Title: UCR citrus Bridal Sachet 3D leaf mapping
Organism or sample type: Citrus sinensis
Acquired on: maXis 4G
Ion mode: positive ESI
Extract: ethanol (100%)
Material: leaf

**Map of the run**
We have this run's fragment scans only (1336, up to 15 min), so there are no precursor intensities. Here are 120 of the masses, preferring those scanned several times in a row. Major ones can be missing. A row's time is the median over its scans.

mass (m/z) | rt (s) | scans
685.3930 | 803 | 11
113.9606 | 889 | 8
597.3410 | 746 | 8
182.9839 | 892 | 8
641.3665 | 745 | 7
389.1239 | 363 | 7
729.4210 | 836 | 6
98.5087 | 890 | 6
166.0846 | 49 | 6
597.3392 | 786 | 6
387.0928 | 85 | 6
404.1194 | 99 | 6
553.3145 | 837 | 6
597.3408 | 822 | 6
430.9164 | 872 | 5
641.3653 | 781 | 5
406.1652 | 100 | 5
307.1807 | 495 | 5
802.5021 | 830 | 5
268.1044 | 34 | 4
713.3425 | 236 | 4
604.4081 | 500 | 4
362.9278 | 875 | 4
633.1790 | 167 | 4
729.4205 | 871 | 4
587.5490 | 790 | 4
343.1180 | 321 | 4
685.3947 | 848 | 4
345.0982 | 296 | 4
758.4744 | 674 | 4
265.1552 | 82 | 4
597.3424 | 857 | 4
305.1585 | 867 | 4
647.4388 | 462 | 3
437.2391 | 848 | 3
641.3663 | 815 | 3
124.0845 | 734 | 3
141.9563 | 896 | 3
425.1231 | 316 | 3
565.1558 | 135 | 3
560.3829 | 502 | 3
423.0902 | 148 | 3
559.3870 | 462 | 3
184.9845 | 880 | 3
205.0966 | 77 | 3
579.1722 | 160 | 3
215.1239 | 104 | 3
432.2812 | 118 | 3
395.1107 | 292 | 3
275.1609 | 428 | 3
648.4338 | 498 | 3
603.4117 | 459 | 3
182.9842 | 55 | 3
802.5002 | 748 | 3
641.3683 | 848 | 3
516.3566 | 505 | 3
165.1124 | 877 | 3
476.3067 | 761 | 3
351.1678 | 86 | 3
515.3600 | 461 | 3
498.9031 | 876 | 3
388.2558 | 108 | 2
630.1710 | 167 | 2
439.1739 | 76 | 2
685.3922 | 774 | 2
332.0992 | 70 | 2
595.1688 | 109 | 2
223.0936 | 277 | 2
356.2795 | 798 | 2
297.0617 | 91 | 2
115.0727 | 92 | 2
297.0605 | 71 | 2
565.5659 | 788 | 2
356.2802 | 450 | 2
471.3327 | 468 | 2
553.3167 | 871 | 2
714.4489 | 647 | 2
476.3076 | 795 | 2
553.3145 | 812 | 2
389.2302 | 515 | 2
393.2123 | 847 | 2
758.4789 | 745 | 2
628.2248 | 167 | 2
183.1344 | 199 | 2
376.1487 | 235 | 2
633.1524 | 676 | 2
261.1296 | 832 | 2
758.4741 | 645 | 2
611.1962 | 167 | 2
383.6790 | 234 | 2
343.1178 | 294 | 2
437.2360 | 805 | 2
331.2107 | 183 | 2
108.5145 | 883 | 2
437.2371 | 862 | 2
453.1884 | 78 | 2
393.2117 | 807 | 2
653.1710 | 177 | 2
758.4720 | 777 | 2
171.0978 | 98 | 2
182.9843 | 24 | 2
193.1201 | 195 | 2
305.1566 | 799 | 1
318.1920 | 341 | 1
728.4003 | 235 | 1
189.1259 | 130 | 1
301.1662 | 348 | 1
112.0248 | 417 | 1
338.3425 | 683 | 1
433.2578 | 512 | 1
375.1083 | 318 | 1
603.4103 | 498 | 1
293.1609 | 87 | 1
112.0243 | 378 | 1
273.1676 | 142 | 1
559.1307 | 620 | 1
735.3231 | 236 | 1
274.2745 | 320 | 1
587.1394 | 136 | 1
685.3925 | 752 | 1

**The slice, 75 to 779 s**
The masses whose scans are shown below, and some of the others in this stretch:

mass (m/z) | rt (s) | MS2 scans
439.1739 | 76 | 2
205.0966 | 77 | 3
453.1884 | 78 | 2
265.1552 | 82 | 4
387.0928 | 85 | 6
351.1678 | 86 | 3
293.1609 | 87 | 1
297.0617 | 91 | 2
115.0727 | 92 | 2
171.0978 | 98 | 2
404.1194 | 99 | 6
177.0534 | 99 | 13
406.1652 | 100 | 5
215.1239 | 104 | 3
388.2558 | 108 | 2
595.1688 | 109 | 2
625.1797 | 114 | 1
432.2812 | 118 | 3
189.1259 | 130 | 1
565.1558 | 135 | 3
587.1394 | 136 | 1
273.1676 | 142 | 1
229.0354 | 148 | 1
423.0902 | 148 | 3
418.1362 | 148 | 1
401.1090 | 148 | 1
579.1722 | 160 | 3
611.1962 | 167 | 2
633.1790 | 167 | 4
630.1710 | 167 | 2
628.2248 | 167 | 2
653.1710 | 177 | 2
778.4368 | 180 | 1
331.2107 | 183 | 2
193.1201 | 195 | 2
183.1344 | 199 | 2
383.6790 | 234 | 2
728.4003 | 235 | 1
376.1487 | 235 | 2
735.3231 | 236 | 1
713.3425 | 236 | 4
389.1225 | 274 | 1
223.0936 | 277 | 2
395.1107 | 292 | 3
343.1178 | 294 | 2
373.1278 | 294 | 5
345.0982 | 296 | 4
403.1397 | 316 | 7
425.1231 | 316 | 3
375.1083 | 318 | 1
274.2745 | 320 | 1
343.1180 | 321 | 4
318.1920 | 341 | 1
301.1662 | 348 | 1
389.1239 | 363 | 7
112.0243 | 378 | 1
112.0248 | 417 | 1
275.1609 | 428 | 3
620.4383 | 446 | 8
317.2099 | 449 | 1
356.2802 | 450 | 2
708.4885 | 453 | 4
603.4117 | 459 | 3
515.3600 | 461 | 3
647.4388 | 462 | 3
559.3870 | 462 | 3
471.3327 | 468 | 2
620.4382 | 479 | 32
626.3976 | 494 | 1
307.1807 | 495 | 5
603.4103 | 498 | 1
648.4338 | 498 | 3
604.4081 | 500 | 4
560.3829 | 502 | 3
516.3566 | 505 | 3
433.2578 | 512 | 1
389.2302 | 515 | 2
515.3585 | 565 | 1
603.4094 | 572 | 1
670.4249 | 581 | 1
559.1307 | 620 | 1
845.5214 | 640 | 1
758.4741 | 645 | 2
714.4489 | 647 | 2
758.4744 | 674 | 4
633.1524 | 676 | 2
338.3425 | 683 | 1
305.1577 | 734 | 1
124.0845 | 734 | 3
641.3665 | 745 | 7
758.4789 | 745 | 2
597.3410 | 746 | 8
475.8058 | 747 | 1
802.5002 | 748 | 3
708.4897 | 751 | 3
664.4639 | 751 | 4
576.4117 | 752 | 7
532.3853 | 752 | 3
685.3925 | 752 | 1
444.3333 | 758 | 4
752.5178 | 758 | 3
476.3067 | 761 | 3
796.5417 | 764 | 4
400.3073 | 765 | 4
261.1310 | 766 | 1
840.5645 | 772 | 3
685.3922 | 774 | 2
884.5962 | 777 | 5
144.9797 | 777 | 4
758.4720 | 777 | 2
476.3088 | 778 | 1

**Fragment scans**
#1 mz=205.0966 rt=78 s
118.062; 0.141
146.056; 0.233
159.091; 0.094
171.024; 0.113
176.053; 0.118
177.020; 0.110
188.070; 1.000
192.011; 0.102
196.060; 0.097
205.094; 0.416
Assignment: Ion formula C11H13N2O2+; adduct and structure open. Confidence 0.99.
Peak formulas, by exact mass: 159.091: C10H11N2+ (loss of CH2O2) | 188.070: C11H10NO2+ (loss of NH3) | 205.094: C11H13N2O2+ (precursor)
Possible structures for C11H12N2O2 [M+H]+ (probability): Tryptophan, NC(Cc1c[nH]c2ccccc12)C(=O)O 25% | something else 75%

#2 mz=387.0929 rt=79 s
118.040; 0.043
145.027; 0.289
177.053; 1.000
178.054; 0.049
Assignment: Likely formula C16H18O11 ([M+H]+, ion C16H19O11+). Confidence 0.97.
Peak formulas, by exact mass: 145.027: C9H5O2+ | 177.053: C10H9O3+

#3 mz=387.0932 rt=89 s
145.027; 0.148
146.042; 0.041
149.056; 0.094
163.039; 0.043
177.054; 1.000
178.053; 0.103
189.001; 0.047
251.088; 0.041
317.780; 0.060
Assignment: Likely formula C16H18O11 ([M+H]+, ion C16H19O11+). Confidence 0.95.
Peak formulas, by exact mass: 145.027: C9H5O2+ | 163.039: C9H7O3+ | 177.054: C10H9O3+ | 189.001: C6H5O7+ | 251.088: C13H15O5+

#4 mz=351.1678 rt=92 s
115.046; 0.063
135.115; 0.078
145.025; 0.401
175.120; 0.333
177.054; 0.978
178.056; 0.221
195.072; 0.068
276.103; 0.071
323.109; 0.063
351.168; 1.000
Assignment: Likely formula C16H22N4O5 ([M+H]+, ion C16H23N4O5+). Confidence 0.95. Likely class: Carboxylic acids and derivatives.
Peak formulas, by exact mass: 135.115: C10H15+ | 145.025: C4H5N2O4+ | 177.054: C10H9O3+ | 195.072: C4H11N4O5+ | 351.168: C16H23N4O5+ (precursor)
Possible structures for C16H22N4O5 [M+H]+ (probability): COc1cc(C=CC(=O)NC(CCCNC(=N)N)C(=O)O)ccc1O (in silico) 20% | COc1ccc(C=CC(=O)NC(CCCN=C(N)N)C(=O)O)cc1O 6% | something else 74%

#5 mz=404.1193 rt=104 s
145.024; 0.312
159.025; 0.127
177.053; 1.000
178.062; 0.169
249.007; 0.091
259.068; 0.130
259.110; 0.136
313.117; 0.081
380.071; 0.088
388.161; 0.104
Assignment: Ion formula C16H22NO11+; adduct and structure open. This ion alone may not settle the call. Confidence 0.97.
Peak formulas, by exact mass: 177.053: C10H9O3+

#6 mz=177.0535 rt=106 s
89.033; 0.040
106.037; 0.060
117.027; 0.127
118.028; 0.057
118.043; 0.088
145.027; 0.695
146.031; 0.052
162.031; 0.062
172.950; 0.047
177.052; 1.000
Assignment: Likely formula C10H8O3 ([M+H]+, ion C10H9O3+). Confidence 0.90.
Peak formulas, by exact mass: 145.027: C9H5O2+ (loss of CH4O) | 177.052: C10H9O3+ (precursor)

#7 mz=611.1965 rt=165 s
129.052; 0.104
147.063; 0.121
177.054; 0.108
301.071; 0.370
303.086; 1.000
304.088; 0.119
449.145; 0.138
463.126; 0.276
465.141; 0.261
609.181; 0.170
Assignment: Level 3: C28H34O15 | [M+H]+ | Hesperidin or isomer | COc1ccc(C2CC(=O)c3c(O)cc(OC4OC(COC5OC(C)C(O)C(O)C5O)C(O)C(O)C4O)cc3O2)cc1O Ambiguous: Neohesperidin (COc1ccc(C2CC(=O)c3c(O)cc(OC4OC(CO)C(O)C(O)C4OC4OC(C)C(O)C(O)C4O)cc3O2)cc1O) fits too. Belongs to Flavonoids.
Peak formulas, by exact mass: 147.063: C6H11O4+ | 177.054: C10H9O3+ | 301.071: C16H13O6+ | 303.086: C16H15O6+ | 449.145: C22H25O10+ | 465.141: C22H25O11+

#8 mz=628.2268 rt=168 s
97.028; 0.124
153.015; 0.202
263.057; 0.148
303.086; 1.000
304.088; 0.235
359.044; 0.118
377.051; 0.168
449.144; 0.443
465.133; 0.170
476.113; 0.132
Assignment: Comes out with scan 7, and together they fit one molecule, C28H34O15, as [M+H]+ there and [M+NH4]+ here. From this scan alone: [M+NH4]+ of C28H34O15: Neohesperidin, COc1ccc(C2CC(=O)c3c(O)cc(OC4OC(CO)C(O)C(O)C4OC4OC(C)C(O)C(O)C4O)cc3O2)cc1O, or an isomer much like it. Confidence 0.93.
Peak formulas, by exact mass: 97.028: C5H5O2+ | 303.086: C16H15O6+ | 359.044: C10H15O14+ | 465.133: C22H25O11+

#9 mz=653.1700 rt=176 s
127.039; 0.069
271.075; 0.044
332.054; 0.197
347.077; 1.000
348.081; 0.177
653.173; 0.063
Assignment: Ion formula C29H33O17+; adduct and structure open. Confidence 1.00.
Peak formulas, by exact mass: 127.039: C6H7O3+ | 271.075: C19H11O2+ | 347.077: C17H15O8+ | 653.173: C29H33O17+ (precursor)

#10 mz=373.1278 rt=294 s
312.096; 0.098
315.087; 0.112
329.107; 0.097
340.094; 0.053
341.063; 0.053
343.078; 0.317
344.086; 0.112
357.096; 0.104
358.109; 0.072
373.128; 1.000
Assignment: Ion formula C20H21O7+; adduct and structure open. Confidence 1.00. Likely class: Flavonoids.
Peak formulas, by exact mass: 315.087: C17H15O6+ (loss of C3H6O) | 343.078: C18H15O7+ (loss of C2H6) | 357.096: C19H17O7+ (loss of CH4) | 373.128: C20H21O7+ (precursor)

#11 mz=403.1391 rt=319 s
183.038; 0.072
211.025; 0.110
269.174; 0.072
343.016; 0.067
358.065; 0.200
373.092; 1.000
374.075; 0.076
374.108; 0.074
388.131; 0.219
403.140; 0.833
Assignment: Ion formula C21H23O8+; adduct and structure open. Confidence 0.99. Likely class: Flavonoids.
Peak formulas, by exact mass: 373.092: C19H17O8+ (loss of C2H6) | 403.140: C21H23O8+ (precursor)

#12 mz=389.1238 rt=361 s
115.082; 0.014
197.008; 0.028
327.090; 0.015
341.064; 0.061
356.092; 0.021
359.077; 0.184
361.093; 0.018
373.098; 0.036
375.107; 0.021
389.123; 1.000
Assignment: Likely formula C20H20O8 ([M+H]+, ion C20H21O8+). Confidence 0.94. Likely class: Flavonoids.
Peak formulas, by exact mass: 197.008: C8H5O6+ | 341.064: C18H13O7+ | 359.077: C18H15O8+ (loss of C2H6) | 361.093: C18H17O8+ (loss of C2H4) | 375.107: C19H19O8+ (loss of CH2) | 389.123: C20H21O8+ (precursor)
Possible structures for C20H20O8 [M+H]+ (probability): 5-Demethylnobiletin, COc1ccc(-c2cc(=O)c3c(O)c(OC)c(OC)c(OC)c3o2)cc1OC 7% | UNII-8YB4C23QVN, COc1ccc(-c2cc(=O)c3c(OC)c(OC)c(O)c(OC)c3o2)cc1OC 4% | something else 89%

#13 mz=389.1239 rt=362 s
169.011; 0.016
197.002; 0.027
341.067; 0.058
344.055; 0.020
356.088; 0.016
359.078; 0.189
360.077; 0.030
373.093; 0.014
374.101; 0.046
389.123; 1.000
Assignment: Formula C20H20O8, ion [M+H]+. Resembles 5-Demethylnobiletin (COc1ccc(-c2cc(=O)c3c(O)c(OC)c(OC)c(OC)c3o2)cc1OC) but not peak for peak; possibly an isomer. (Flavonoids).
Peak formulas, by exact mass: 169.011: C7H5O5+ | 341.067: C18H13O7+ | 359.078: C18H15O8+ (loss of C2H6) | 373.093: C19H17O8+ (loss of CH4) | 389.123: C20H21O8+ (precursor)

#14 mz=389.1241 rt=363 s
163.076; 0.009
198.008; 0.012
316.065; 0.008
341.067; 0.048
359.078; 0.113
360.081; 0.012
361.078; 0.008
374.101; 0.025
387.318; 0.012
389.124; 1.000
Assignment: [M+H]+ of C20H20O8: 5-Demethylnobiletin, COc1ccc(-c2cc(=O)c3c(O)c(OC)c(OC)c(OC)c3o2)cc1OC, or an isomer much like it. Confidence 0.96. Likely class: Flavonoids.
Peak formulas, by exact mass: 163.076: C10H11O2+ | 341.067: C18H13O7+ | 359.078: C18H15O8+ (loss of C2H6) | 389.124: C20H21O8+ (precursor)
Possible structures for C20H20O8 [M+H]+ (probability): 5-Demethylnobiletin, COc1ccc(-c2cc(=O)c3c(O)c(OC)c(OC)c(OC)c3o2)cc1OC 41% | UNII-8YB4C23QVN, COc1ccc(-c2cc(=O)c3c(OC)c(OC)c(O)c(OC)c3o2)cc1OC 7% | something else 52%

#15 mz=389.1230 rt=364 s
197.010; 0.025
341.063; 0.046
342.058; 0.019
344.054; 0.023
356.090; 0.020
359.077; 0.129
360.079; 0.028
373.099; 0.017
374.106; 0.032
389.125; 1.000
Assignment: Likely formula C20H20O8 ([M+H]+, ion C20H21O8+). Confidence 0.96. Likely class: Flavonoids.
Peak formulas, by exact mass: 341.063: C18H13O7+ | 359.077: C18H15O8+ (loss of C2H6) | 389.125: C20H21O8+ (precursor)
Possible structures for C20H20O8 [M+H]+ (probability): 5-Demethylnobiletin, COc1ccc(-c2cc(=O)c3c(O)c(OC)c(OC)c(OC)c3o2)cc1OC 21% | COc1ccc(-c2cc(=O)c3c(OC)c(OC)c(OC)c(O)c3o2)cc1OC 11% | UNII-8YB4C23QVN, COc1ccc(-c2cc(=O)c3c(OC)c(OC)c(O)c(OC)c3o2)cc1OC 8% | 4'-hydroxy-3',5,6,7,8-pentamethoxyflavone, COc1cc(-c2cc(=O)c3c(OC)c(OC)c(OC)c(OC)c3o2)ccc1O 3% | something else 57%

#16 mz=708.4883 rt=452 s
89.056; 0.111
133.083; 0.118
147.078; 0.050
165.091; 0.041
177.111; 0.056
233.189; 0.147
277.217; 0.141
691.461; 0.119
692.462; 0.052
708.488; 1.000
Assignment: Ion formula C36H70NO12+; adduct and structure open. Confidence 0.98.
Peak formulas, by exact mass: 165.091: C10H13O2+ | 177.111: C8H17O4+ | 277.217: C18H29O2+ | 691.461: C36H67O12+ (loss of NH3) | 708.488: C36H70NO12+ (precursor)

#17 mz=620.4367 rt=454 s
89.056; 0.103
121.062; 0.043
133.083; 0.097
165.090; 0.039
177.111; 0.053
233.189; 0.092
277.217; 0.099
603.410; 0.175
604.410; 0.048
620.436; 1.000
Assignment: Likely formula C32H58O10 ([M+NH4]+, ion C32H62NO10+). Confidence 0.91.
Peak formulas, by exact mass: 165.090: C10H13O2+ | 177.111: C8H17O4+ | 277.217: C18H29O2+ | 603.410: C32H59O10+ (loss of NH3) | 620.436: C32H62NO10+ (precursor)
Possible structures for C32H58O10 [M+NH4]+ (probability): Igepal CA, CC(C)(C)CC(C)(C)c1ccc(OCCOCCOCCOCCOCCOCCOCCOCCOCCO)cc1 48% | CCCCCCCCc1ccc(OCCOCCOCCOCCOCCOCCOCCOCCOCCO)cc1 17% | CCCCCCCCc1ccccc1OCCOCCOCCOCCOCCOCCOCCOCCOCCO 3% | something else 32%

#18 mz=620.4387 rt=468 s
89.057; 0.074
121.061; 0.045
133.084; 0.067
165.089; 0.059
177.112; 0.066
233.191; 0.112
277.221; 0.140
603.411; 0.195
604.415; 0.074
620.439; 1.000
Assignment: Ion formula C32H62NO10+; adduct and structure open. Confidence 0.99. Likely class: Benzene and substituted derivatives.
Peak formulas, by exact mass: 165.089: C10H13O2+ | 177.112: C8H17O4+ | 603.411: C32H59O10+ (loss of NH3) | 620.439: C32H62NO10+ (precursor)

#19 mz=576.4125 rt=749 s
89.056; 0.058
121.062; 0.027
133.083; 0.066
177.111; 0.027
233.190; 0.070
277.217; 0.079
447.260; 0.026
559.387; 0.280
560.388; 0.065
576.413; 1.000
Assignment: [M+NH4]+ of C30H54O9, probably Anapoe-X-114, CC(C)(C)CC(C)(C)c1ccc(OCCOCCOCCOCCOCCOCCOCCOCCO)cc1. Confidence 0.75. Likely class: Benzene and substituted derivatives.
Peak formulas, by exact mass: 177.111: C8H17O4+ (piece *CCOCCOCCOCCO) | 277.217: C18H29O2+ (piece *CCOCCOc1ccc(C(C)(C)CC(C)(C)C)cc1) | 447.260: C22H39O9+ (piece *c1ccc(OCCOCCOCCOCCOCCOCCOCCOCCO)cc1) | 559.387: C30H55O9+ (loss of NH3) | 576.413: C30H58NO9+ (precursor)
Possible structures for C30H54O9 [M+NH4]+ (probability): Anapoe-X-114, CC(C)(C)CC(C)(C)c1ccc(OCCOCCOCCOCCOCCOCCOCCOCCO)cc1 75% | CCCCCCCCc1ccc(OCCOCCOCCOCCOCCOCCOCCOCCO)cc1 4% | something else 21%

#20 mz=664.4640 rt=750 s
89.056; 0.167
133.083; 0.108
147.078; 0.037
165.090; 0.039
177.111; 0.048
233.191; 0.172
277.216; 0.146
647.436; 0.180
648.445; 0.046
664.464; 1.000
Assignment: Tentatively Oxtoxynol-10, CC(C)(C)CC(C)(C)c1ccc(OCCOCCOCCOCCOCCOCCOCCOCCOCCOCCO)cc1 (C34H62O11, [M+NH4]+). Confidence 0.58. Likely class: Benzene and substituted derivatives.
Peak formulas, by exact mass: 165.090: C10H13O2+ | 177.111: C8H17O4+ | 277.216: C18H29O2+ | 647.436: C34H63O11+ (loss of NH3)
Possible structures for C34H62O11 [M+NH4]+ (probability): Oxtoxynol-10, CC(C)(C)CC(C)(C)c1ccc(OCCOCCOCCOCCOCCOCCOCCOCCOCCOCCO)cc1 58% | CCCCCCCCc1ccc(OCCOCCOCCOCCOCCOCCOCCOCCOCCOCCO)cc1 10% | CCCCCC(C)(C)c1ccc(OCCOCCOCCOCCOCCOCCOCCOCCOCCOCCO)cc1 4% | something else 28%

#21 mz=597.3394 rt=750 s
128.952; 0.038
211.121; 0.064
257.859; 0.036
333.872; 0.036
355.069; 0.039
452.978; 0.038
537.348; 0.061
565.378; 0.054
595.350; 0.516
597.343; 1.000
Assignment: Ion formula C30H54KO9+; adduct and structure open. This ion alone may not settle the call.

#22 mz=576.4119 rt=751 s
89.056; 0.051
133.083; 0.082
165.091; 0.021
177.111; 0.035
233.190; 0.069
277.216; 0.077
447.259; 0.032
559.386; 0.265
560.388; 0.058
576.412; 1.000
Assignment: [M+NH4]+ of C30H54O9, probably Anapoe-X-114, CC(C)(C)CC(C)(C)c1ccc(OCCOCCOCCOCCOCCOCCOCCOCCO)cc1. Confidence 0.75. Likely class: Benzene and substituted derivatives.
Peak formulas, by exact mass: 165.091: C10H13O2+ | 177.111: C8H17O4+ (piece *CCOCCOCCOCCO) | 277.216: C18H29O2+ (piece *CCOCCOc1ccc(C(C)(C)CC(C)(C)C)cc1) | 447.259: C22H39O9+ (piece *c1ccc(OCCOCCOCCOCCOCCOCCOCCOCCO)cc1) | 559.386: C30H55O9+ (loss of NH3) | 576.412: C30H58NO9+ (precursor)
Possible structures for C30H54O9 [M+NH4]+ (probability): Anapoe-X-114, CC(C)(C)CC(C)(C)c1ccc(OCCOCCOCCOCCOCCOCCOCCOCCO)cc1 75% | CCCCCCCCc1ccc(OCCOCCOCCOCCOCCOCCOCCOCCO)cc1 4% | something else 21%

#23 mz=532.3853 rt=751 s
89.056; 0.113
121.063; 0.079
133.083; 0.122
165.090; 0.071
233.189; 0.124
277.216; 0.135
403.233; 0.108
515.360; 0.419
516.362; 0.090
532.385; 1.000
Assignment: [M+NH4]+ of C28H50O8, probably CC(C)(C)CC(C)(C)c1ccc(OCCOCCOCCOCCOCCOCCOCCO)cc1. Confidence 0.76. Likely class: Benzene and substituted derivatives.
Peak formulas, by exact mass: 165.090: C10H13O2+ | 277.216: C18H29O2+ (piece *CCOCCOc1ccc(C(C)(C)CC(C)(C)C)cc1) | 403.233: C20H35O8+ (piece *c1ccc(OCCOCCOCCOCCOCCOCCOCCO)cc1) | 515.360: C28H51O8+ (loss of NH3) | 532.385: C28H54NO8+ (precursor)
Possible structures for C28H50O8 [M+NH4]+ (probability): CC(C)(C)CC(C)(C)c1ccc(OCCOCCOCCOCCOCCOCCOCCO)cc1 76% | CCCCCC(C)(C)c1ccc(OCCOCCOCCOCCOCCOCCOCCO)cc1 4% | something else 20%

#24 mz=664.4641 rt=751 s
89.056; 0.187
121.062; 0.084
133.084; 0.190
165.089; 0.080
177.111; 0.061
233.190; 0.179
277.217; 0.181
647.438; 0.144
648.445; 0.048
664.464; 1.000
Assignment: [M+NH4]+ of C34H62O11; a weak lead is Oxtoxynol-10, CC(C)(C)CC(C)(C)c1ccc(OCCOCCOCCOCCOCCOCCOCCOCCOCCOCCO)cc1 or something close to it. Confidence 0.51.
Peak formulas, by exact mass: 165.089: C10H13O2+ | 177.111: C8H17O4+ | 277.217: C18H29O2+ | 647.438: C34H63O11+ (loss of NH3) | 664.464: C34H66NO11+ (precursor)
Possible structures for C34H62O11 [M+NH4]+ (probability): Oxtoxynol-10, CC(C)(C)CC(C)(C)c1ccc(OCCOCCOCCOCCOCCOCCOCCOCCOCCOCCO)cc1 36% | CCCCCCCCc1ccc(OCCOCCOCCOCCOCCOCCOCCOCCOCCOCCO)cc1 10% | something else 54%

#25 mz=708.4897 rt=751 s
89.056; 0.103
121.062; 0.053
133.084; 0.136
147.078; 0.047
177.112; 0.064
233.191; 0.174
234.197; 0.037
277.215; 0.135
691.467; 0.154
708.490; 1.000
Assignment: Ion formula C36H70NO12+; adduct and structure open. A better scan would help confirm this.

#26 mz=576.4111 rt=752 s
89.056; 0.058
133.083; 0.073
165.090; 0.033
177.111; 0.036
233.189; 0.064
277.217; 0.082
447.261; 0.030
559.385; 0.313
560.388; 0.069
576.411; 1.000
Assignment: [M+NH4]+ of C30H54O9, probably Anapoe-X-114, CC(C)(C)CC(C)(C)c1ccc(OCCOCCOCCOCCOCCOCCOCCOCCO)cc1. Confidence 0.75. Likely class: Benzene and substituted derivatives.
Peak formulas, by exact mass: 165.090: C10H13O2+ | 177.111: C8H17O4+ (piece *CCOCCOCCOCCO) | 277.217: C18H29O2+ (piece *CCOCCOc1ccc(C(C)(C)CC(C)(C)C)cc1) | 447.261: C22H39O9+ (piece *c1ccc(OCCOCCOCCOCCOCCOCCOCCOCCO)cc1) | 559.385: C30H55O9+ (loss of NH3) | 576.411: C30H58NO9+ (precursor)
Possible structures for C30H54O9 [M+NH4]+ (probability): Anapoe-X-114, CC(C)(C)CC(C)(C)c1ccc(OCCOCCOCCOCCOCCOCCOCCOCCO)cc1 75% | CCCCCCCCc1ccc(OCCOCCOCCOCCOCCOCCOCCOCCO)cc1 4% | something else 21%

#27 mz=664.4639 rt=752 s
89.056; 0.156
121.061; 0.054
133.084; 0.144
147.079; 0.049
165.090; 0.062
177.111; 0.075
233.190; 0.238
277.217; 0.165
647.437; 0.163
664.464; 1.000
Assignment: Tentatively Oxtoxynol-10, CC(C)(C)CC(C)(C)c1ccc(OCCOCCOCCOCCOCCOCCOCCOCCOCCOCCO)cc1 (C34H62O11, [M+NH4]+). Confidence 0.59. Likely class: Benzene and substituted derivatives.
Peak formulas, by exact mass: 147.079: C10H11O+ | 165.090: C10H13O2+ | 177.111: C8H17O4+ | 277.217: C18H29O2+ | 647.437: C34H63O11+ (loss of NH3) | 664.464: C34H66NO11+ (precursor)
Possible structures for C34H62O11 [M+NH4]+ (probability): Oxtoxynol-10, CC(C)(C)CC(C)(C)c1ccc(OCCOCCOCCOCCOCCOCCOCCOCCOCCOCCO)cc1 59% | CCCCCCCCc1ccc(OCCOCCOCCOCCOCCOCCOCCOCCOCCOCCO)cc1 10% | CCCCCC(C)(C)c1ccc(OCCOCCOCCOCCOCCOCCOCCOCCOCCOCCO)cc1 4% | something else 27%

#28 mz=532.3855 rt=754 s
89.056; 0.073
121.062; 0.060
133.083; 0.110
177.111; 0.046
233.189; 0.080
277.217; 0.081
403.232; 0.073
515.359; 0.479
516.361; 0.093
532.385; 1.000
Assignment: [M+NH4]+ of C28H50O8, probably CC(C)(C)CC(C)(C)c1ccc(OCCOCCOCCOCCOCCOCCOCCO)cc1. Confidence 0.76. Likely class: Benzene and substituted derivatives.
Peak formulas, by exact mass: 277.217: C18H29O2+ (piece *CCOCCOc1ccc(C(C)(C)CC(C)(C)C)cc1) | 403.232: C20H35O8+ (piece *c1ccc(OCCOCCOCCOCCOCCOCCOCCO)cc1) | 515.359: C28H51O8+ (loss of NH3) | 532.385: C28H54NO8+ (precursor)
Possible structures for C28H50O8 [M+NH4]+ (probability): CC(C)(C)CC(C)(C)c1ccc(OCCOCCOCCOCCOCCOCCOCCO)cc1 76% | CCCCCC(C)(C)c1ccc(OCCOCCOCCOCCOCCOCCOCCO)cc1 4% | something else 20%

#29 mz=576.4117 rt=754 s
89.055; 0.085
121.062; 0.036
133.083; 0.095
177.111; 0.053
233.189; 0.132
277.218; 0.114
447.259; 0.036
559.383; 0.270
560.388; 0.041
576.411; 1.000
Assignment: [M+NH4]+ of C30H54O9, probably Anapoe-X-114, CC(C)(C)CC(C)(C)c1ccc(OCCOCCOCCOCCOCCOCCOCCOCCO)cc1. Confidence 0.74. Likely class: Benzene and substituted derivatives.
Peak formulas, by exact mass: 177.111: C8H17O4+ (piece *CCOCCOCCOCCO) | 277.218: C18H29O2+ (piece *CCOCCOc1ccc(C(C)(C)CC(C)(C)C)cc1) | 447.259: C22H39O9+ (piece *c1ccc(OCCOCCOCCOCCOCCOCCOCCOCCO)cc1) | 559.383: C30H55O9+ (loss of NH3) | 576.411: C30H58NO9+ (precursor)
Possible structures for C30H54O9 [M+NH4]+ (probability): Anapoe-X-114, CC(C)(C)CC(C)(C)c1ccc(OCCOCCOCCOCCOCCOCCOCCOCCO)cc1 74% | CCCCCCCCc1ccc(OCCOCCOCCOCCOCCOCCOCCOCCO)cc1 4% | something else 22%

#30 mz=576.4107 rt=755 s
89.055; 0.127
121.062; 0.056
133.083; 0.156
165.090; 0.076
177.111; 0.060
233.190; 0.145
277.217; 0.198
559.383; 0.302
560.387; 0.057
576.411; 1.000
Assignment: [M+NH4]+ of C30H54O9, probably Anapoe-X-114, CC(C)(C)CC(C)(C)c1ccc(OCCOCCOCCOCCOCCOCCOCCOCCO)cc1. Confidence 0.74. Likely class: Benzene and substituted derivatives.
Peak formulas, by exact mass: 165.090: C10H13O2+ | 177.111: C8H17O4+ (piece *CCOCCOCCOCCO) | 277.217: C18H29O2+ (piece *CCOCCOc1ccc(C(C)(C)CC(C)(C)C)cc1) | 559.383: C30H55O9+ (loss of NH3) | 576.411: C30H58NO9+ (precursor)
Possible structures for C30H54O9 [M+NH4]+ (probability): Anapoe-X-114, CC(C)(C)CC(C)(C)c1ccc(OCCOCCOCCOCCOCCOCCOCCOCCO)cc1 74% | CCCCCCCCc1ccc(OCCOCCOCCOCCOCCOCCOCCOCCO)cc1 4% | something else 22%

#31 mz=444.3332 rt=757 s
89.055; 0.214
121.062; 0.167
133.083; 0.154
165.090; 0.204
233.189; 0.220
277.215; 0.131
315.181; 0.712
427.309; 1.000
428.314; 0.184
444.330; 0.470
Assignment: Ion formula C24H46NO6+; adduct and structure open. A better scan would help confirm this.

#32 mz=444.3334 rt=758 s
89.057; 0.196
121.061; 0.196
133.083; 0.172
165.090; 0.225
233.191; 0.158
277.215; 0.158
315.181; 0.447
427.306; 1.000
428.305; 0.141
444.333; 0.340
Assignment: [M+NH4]+ of C24H42O6, probably CC(C)(C)CC(C)(C)c1ccc(OCCOCCOCCOCCOCCO)cc1. Confidence 0.72. Likely class: Benzene and substituted derivatives. A better scan would help confirm this.
Peak formulas, by exact mass: 165.090: C10H13O2+ | 315.181: C16H27O6+ (piece *c1ccc(OCCOCCOCCOCCOCCO)cc1) | 427.306: C24H43O6+ (loss of NH3) | 444.333: C24H46NO6+ (precursor)
Possible structures for C24H42O6 [M+NH4]+ (probability): CC(C)(C)CC(C)(C)c1ccc(OCCOCCOCCOCCOCCO)cc1 72% | something else 28%

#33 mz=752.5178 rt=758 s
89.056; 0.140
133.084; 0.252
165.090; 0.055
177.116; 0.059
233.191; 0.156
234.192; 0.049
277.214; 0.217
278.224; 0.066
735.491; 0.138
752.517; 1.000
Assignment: [M+NH4]+ of C38H70O13; a weak lead is CC(C)(C)CC(C)(C)c1ccc(OCCOCCOCCOCCOCCOCCOCCOCCOCCOCCOCCOCCO)cc1 or something close to it. Confidence 0.52.
Peak formulas, by exact mass: 165.090: C10H13O2+ | 277.214: C18H29O2+ | 735.491: C38H71O13+ (loss of NH3) | 752.517: C38H74NO13+ (precursor)
Possible structures for C38H70O13 [M+NH4]+ (probability): CC(C)(C)CC(C)(C)c1ccc(OCCOCCOCCOCCOCCOCCOCCOCCOCCOCCOCCOCCO)cc1 46% | CCCCCCCCc1ccc(OCCOCCOCCOCCOCCOCCOCCOCCOCCOCCOCCOCCO)cc1 12% | something else 42%

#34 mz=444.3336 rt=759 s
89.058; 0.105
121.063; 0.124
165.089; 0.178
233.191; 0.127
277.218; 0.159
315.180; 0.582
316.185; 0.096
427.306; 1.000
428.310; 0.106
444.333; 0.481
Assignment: [M+NH4]+ of C24H42O6, probably CC(C)(C)CC(C)(C)c1ccc(OCCOCCOCCOCCOCCO)cc1. Confidence 0.74. Likely class: Benzene and substituted derivatives.
Peak formulas, by exact mass: 165.089: C10H13O2+ | 315.180: C16H27O6+ (piece *c1ccc(OCCOCCOCCOCCOCCO)cc1) | 427.306: C24H43O6+ (loss of NH3) | 444.333: C24H46NO6+ (precursor)
Possible structures for C24H42O6 [M+NH4]+ (probability): CC(C)(C)CC(C)(C)c1ccc(OCCOCCOCCOCCOCCO)cc1 74% | CCCCCC(C)(C)c1ccc(OCCOCCOCCOCCOCCO)cc1 5% | something else 21%

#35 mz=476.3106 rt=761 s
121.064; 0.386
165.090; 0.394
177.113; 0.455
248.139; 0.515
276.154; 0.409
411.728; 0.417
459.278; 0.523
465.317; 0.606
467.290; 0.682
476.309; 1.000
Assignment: Best ion formula, uncertain: C20H46NO11+. A better scan would help confirm this. Some main peaks are unassigned, so the spectrum may be mixed.

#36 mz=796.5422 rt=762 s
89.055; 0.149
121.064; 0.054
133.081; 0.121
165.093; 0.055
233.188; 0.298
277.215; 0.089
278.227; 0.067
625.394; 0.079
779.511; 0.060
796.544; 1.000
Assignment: Best ion formula, uncertain: C40H78NO14+. Confidence 0.60.
Peak formulas, by exact mass: 121.064: C8H9O+ | 277.215: C18H29O2+ | 779.511: C40H75O14+ (loss of NH3) | 796.544: C40H78NO14+ (precursor)
Possible structures for C40H74O14 [M+NH4]+ (probability): Triton X-100.13, CC(C)(C)CC(C)(C)c1ccc(OCCOCCOCCOCCOCCOCCOCCOCCOCCOCCOCCOCCOCCO)cc1 18% | CCCCCCCCc1ccc(OCCOCCOCCOCCOCCOCCOCCOCCOCCOCCOCCOCCOCCO)cc1 11% | something else 71%

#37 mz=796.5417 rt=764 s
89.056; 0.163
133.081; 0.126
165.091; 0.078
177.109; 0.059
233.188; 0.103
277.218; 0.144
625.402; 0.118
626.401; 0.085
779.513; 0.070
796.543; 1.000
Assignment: Ion formula C40H78NO14+; adduct and structure open. A better scan would help confirm this.

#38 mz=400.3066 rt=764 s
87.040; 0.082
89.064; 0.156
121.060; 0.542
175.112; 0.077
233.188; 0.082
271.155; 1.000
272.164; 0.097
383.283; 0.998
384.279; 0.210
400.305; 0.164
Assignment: Ion formula C22H42NO5+; adduct and structure open. A better scan would help confirm this.

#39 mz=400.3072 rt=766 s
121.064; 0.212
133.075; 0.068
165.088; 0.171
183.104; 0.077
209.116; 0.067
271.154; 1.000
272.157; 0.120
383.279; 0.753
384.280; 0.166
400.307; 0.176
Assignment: Tentatively Triton X-45(n=4), CC(C)(C)CC(C)(C)c1ccc(OCCOCCOCCOCCO)cc1 (C22H38O5, [M+NH4]+). Confidence 0.66. Likely class: Benzene and substituted derivatives.
Peak formulas, by exact mass: 121.064: C8H9O+ | 209.116: C12H17O3+ | 271.154: C14H23O5+ | 383.279: C22H39O5+ (loss of NH3) | 400.307: C22H42NO5+ (precursor)
Possible structures for C22H38O5 [M+NH4]+ (probability): Triton X-45(n=4), CC(C)(C)CC(C)(C)c1ccc(OCCOCCOCCOCCO)cc1 66% | CCCCCC(C)(C)c1ccc(OCCOCCOCCOCCO)cc1 3% | something else 31%

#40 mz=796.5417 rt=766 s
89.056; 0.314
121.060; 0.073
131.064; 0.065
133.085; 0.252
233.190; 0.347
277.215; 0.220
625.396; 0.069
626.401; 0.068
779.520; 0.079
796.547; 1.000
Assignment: Best ion formula, uncertain: C40H78NO14+. Confidence 0.56.
Peak formulas, by exact mass: 277.215: C18H29O2+ | 796.547: C40H78NO14+ (precursor)
Possible structures for C40H74O14 [M+NH4]+ (probability): Triton X-100.13, CC(C)(C)CC(C)(C)c1ccc(OCCOCCOCCOCCOCCOCCOCCOCCOCCOCCOCCOCCOCCO)cc1 18% | CCCCCCCCc1ccc(OCCOCCOCCOCCOCCOCCOCCOCCOCCOCCOCCOCCOCCO)cc1 9% | something else 73%

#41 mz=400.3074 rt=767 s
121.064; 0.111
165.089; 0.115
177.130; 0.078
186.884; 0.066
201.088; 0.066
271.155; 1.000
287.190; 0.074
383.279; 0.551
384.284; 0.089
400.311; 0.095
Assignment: Tentatively Triton X-45(n=4), CC(C)(C)CC(C)(C)c1ccc(OCCOCCOCCOCCO)cc1 (C22H38O5, [M+NH4]+). Confidence 0.65. Likely class: Benzene and substituted derivatives.
Peak formulas, by exact mass: 121.064: C8H9O+ | 165.089: C10H13O2+ | 201.088: C13H13O2+ | 271.155: C14H23O5+ | 383.279: C22H39O5+ (loss of NH3)
Possible structures for C22H38O5 [M+NH4]+ (probability): Triton X-45(n=4), CC(C)(C)CC(C)(C)c1ccc(OCCOCCOCCOCCO)cc1 65% | CCCCCC(C)(C)c1ccc(OCCOCCOCCOCCO)cc1 3% | something else 32%

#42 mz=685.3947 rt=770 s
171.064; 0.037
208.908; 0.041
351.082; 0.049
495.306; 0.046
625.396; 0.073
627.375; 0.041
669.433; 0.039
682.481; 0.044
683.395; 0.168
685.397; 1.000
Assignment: Ion formula C34H62KO11+; adduct and structure open. This ion alone may not settle the call.

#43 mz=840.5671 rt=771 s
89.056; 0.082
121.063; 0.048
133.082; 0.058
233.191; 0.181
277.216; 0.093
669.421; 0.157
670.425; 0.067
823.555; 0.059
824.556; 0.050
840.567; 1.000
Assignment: Best ion formula, uncertain: C42H82NO15+. Confidence 0.63.
Peak formulas, by exact mass: 277.216: C18H29O2+ | 840.567: C42H82NO15+ (precursor)
Possible structures for C42H78O15 [M+NH4]+ (probability): CCCCCCCCc1ccc(OCCOCCOCCOCCOCCOCCOCCOCCOCCOCCOCCOCCOCCOCCO)cc1 13% | Triton X-100.14, CC(C)(C)CC(C)(C)c1ccc(OCCOCCOCCOCCOCCOCCOCCOCCOCCOCCOCCOCCOCCOCCO)cc1 8% | something else 79%

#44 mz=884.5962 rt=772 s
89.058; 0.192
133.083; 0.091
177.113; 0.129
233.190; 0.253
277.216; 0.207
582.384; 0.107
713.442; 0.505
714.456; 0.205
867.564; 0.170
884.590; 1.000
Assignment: Precursor loses NH3 to 867.564. Fragments with one fitting formula: 89.058 C4H9O2+.

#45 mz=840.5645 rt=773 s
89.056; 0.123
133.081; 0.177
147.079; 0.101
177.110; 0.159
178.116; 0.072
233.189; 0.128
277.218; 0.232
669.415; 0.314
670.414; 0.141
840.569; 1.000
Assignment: Ion formula C42H82NO15+; adduct and structure open. A better scan would help confirm this.

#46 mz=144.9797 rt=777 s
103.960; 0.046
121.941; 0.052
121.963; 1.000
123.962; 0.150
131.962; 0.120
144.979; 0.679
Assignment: Likely inorganic or metal-containing ion. A better scan would help confirm this. Confidence 0.71.

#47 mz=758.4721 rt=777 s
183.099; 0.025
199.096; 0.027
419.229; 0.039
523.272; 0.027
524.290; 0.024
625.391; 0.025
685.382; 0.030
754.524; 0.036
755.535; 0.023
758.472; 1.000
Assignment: Ion formula C32H72NO18+; adduct and structure open. This ion alone may not settle the call.

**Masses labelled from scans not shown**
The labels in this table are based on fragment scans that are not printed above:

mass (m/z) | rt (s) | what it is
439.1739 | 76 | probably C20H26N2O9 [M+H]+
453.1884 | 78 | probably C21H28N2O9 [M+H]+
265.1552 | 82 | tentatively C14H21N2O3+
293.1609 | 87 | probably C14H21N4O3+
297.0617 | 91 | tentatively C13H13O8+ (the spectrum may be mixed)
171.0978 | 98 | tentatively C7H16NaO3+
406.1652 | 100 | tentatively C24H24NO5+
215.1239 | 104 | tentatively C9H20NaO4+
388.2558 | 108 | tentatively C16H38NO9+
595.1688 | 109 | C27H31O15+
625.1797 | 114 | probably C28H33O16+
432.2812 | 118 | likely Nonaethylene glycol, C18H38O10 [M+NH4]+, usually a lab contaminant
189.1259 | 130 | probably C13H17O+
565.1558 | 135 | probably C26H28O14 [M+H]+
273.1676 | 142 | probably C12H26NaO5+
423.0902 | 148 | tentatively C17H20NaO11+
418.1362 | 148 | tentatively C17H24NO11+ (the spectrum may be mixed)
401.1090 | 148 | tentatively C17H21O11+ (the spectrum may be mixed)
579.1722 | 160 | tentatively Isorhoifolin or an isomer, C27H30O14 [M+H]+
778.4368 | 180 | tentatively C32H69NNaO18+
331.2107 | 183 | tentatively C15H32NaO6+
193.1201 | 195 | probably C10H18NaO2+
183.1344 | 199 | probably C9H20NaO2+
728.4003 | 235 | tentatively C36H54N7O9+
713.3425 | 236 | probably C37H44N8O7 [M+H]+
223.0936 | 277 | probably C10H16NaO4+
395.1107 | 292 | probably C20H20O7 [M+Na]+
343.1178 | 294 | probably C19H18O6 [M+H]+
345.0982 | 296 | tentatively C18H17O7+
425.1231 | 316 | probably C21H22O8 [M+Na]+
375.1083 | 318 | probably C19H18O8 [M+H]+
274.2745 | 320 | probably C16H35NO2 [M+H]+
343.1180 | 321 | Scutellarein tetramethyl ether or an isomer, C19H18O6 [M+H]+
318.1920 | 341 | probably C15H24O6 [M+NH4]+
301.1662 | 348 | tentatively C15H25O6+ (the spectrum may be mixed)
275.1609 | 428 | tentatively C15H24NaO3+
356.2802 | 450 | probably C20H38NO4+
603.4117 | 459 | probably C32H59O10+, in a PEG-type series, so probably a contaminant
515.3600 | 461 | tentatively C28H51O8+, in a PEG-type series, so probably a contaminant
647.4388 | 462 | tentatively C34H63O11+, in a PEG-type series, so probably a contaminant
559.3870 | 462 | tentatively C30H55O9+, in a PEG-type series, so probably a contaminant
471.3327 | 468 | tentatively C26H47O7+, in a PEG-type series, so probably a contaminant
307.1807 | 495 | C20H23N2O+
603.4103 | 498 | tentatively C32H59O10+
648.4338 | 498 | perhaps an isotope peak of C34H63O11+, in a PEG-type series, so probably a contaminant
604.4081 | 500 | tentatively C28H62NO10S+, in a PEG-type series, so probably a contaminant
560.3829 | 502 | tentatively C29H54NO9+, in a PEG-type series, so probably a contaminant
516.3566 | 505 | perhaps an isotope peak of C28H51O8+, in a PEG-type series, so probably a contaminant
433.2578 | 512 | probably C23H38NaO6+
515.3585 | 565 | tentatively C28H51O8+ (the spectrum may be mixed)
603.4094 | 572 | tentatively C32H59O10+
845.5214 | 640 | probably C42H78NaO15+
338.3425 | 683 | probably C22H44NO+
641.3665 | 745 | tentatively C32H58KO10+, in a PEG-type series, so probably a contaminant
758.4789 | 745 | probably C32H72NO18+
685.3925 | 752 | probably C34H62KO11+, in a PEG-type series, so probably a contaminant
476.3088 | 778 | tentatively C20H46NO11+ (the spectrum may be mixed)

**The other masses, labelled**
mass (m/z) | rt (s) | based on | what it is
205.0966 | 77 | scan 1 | C11H13N2O2+
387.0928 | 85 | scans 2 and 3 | probably C16H18O11 [M+H]+
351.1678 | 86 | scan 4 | probably C16H22N4O5 [M+H]+
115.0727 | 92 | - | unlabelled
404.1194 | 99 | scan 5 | probably C16H22NO11+
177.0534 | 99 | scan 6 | probably C10H8O3 [M+H]+
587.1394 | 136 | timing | probably [M+Na]+ of the molecule that gives 565.1558 (C26H28O14)
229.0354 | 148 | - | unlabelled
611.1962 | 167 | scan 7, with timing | tentatively Hesperidin or an isomer, C28H34O15 [M+H]+, though it may just be [M+H]+ of the molecule that gives 628.2248 (Neohesperidin or an isomer)
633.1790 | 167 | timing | probably [M+Na]+ of the molecule that gives 628.2248 (Neohesperidin or an isomer)
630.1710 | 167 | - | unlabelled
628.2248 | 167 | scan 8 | Neohesperidin or an isomer, C28H34O15 [M+NH4]+
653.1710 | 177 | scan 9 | C29H33O17+
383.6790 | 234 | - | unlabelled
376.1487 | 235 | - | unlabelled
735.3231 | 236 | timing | probably [M+Na]+ of the molecule that gives 713.3425 (C37H44N8O7)
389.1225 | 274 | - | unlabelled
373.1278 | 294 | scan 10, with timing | probably [M+H]+ of the molecule that gives 395.1107 (C20H20O7)
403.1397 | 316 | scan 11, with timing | probably [M+H]+ of the molecule that gives 425.1231 (C21H22O8)
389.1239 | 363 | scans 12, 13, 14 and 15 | 5-Demethylnobiletin or an isomer, C20H20O8 [M+H]+
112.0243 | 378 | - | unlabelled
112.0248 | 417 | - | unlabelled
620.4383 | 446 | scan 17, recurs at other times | probably C32H58O10 [M+NH4]+ (perhaps background, or a peak's tail)
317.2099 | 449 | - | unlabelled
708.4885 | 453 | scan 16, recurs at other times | C36H70NO12+ (perhaps background, or a peak's tail)
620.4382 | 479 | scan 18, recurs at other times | C32H62NO10+ (perhaps background, or a peak's tail)
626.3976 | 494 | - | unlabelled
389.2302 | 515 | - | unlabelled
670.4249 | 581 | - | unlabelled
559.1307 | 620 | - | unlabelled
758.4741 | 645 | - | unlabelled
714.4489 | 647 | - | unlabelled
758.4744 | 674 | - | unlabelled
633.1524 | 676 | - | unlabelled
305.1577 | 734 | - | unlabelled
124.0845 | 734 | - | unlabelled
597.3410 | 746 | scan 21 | probably C30H54KO9+, in a PEG-type series, so probably a contaminant
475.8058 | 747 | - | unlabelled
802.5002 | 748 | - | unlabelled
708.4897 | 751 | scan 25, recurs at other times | probably C36H70NO12+ (perhaps background, or a peak's tail)
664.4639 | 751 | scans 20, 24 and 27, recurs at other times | tentatively Oxtoxynol-10, C34H62O11 [M+NH4]+, usually a lab contaminant (perhaps background, or a peak's tail)
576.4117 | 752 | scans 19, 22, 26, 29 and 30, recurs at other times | likely Anapoe-X-114, C30H54O9 [M+NH4]+, usually a lab contaminant (perhaps background, or a peak's tail)
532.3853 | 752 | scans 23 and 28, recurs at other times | likely CC(C)(C)CC(C)(C)c1ccc(OCCOCCOCCOCCOCCOCCOCCO)cc1, C28H50O8 [M+NH4]+, usually a lab contaminant (perhaps background, or a peak's tail)
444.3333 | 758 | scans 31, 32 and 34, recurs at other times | likely CC(C)(C)CC(C)(C)c1ccc(OCCOCCOCCOCCOCCO)cc1, C24H42O6 [M+NH4]+, usually a lab contaminant (perhaps background, or a peak's tail)
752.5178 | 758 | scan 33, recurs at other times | tentatively CC(C)(C)CC(C)(C)c1ccc(OCCOCCOCCOCCOCCOCCOCCOCCOCCOCCOCCOCCO)cc1 or an isomer, C38H70O13 [M+NH4]+, usually a lab contaminant (perhaps background, or a peak's tail)
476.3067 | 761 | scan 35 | tentatively C20H46NO11+ (the spectrum may be mixed)
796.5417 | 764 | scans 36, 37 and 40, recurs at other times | tentatively C40H78NO14+ (perhaps background, or a peak's tail)
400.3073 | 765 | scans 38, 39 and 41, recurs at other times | tentatively Triton X-45(n=4), C22H38O5 [M+NH4]+, usually a lab contaminant (perhaps background, or a peak's tail)
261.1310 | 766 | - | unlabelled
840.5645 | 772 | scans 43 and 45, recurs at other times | tentatively C42H82NO15+ (perhaps background, or a peak's tail)
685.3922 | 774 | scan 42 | probably C34H62KO11+, in a PEG-type series, so probably a contaminant
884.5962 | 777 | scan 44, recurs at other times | unlabelled (perhaps background, or a peak's tail)
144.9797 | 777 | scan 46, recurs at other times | probably an inorganic or metal-containing ion (perhaps background, or a peak's tail)
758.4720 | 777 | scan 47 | probably C32H72NO18+

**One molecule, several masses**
- At 135 s, 2 masses probably come from one molecule, C26H28O14: 565.1558 [M+H]+ and 587.1394 [M+Na]+.
- At 167 s, 2 masses probably come from one molecule, Neohesperidin or an isomer (C28H34O15): 628.2248 [M+NH4]+ and 633.1790 [M+Na]+.
- At 236 s, 2 masses probably come from one molecule, C37H44N8O7: 713.3425 [M+H]+ and 735.3231 [M+Na]+.
- At 292 s, 2 masses probably come from one molecule, C20H20O7: 395.1107 [M+Na]+ and 373.1278 [M+H]+.
- At 316 s, 2 masses probably come from one molecule, C21H22O8: 425.1231 [M+Na]+ and 403.1397 [M+H]+.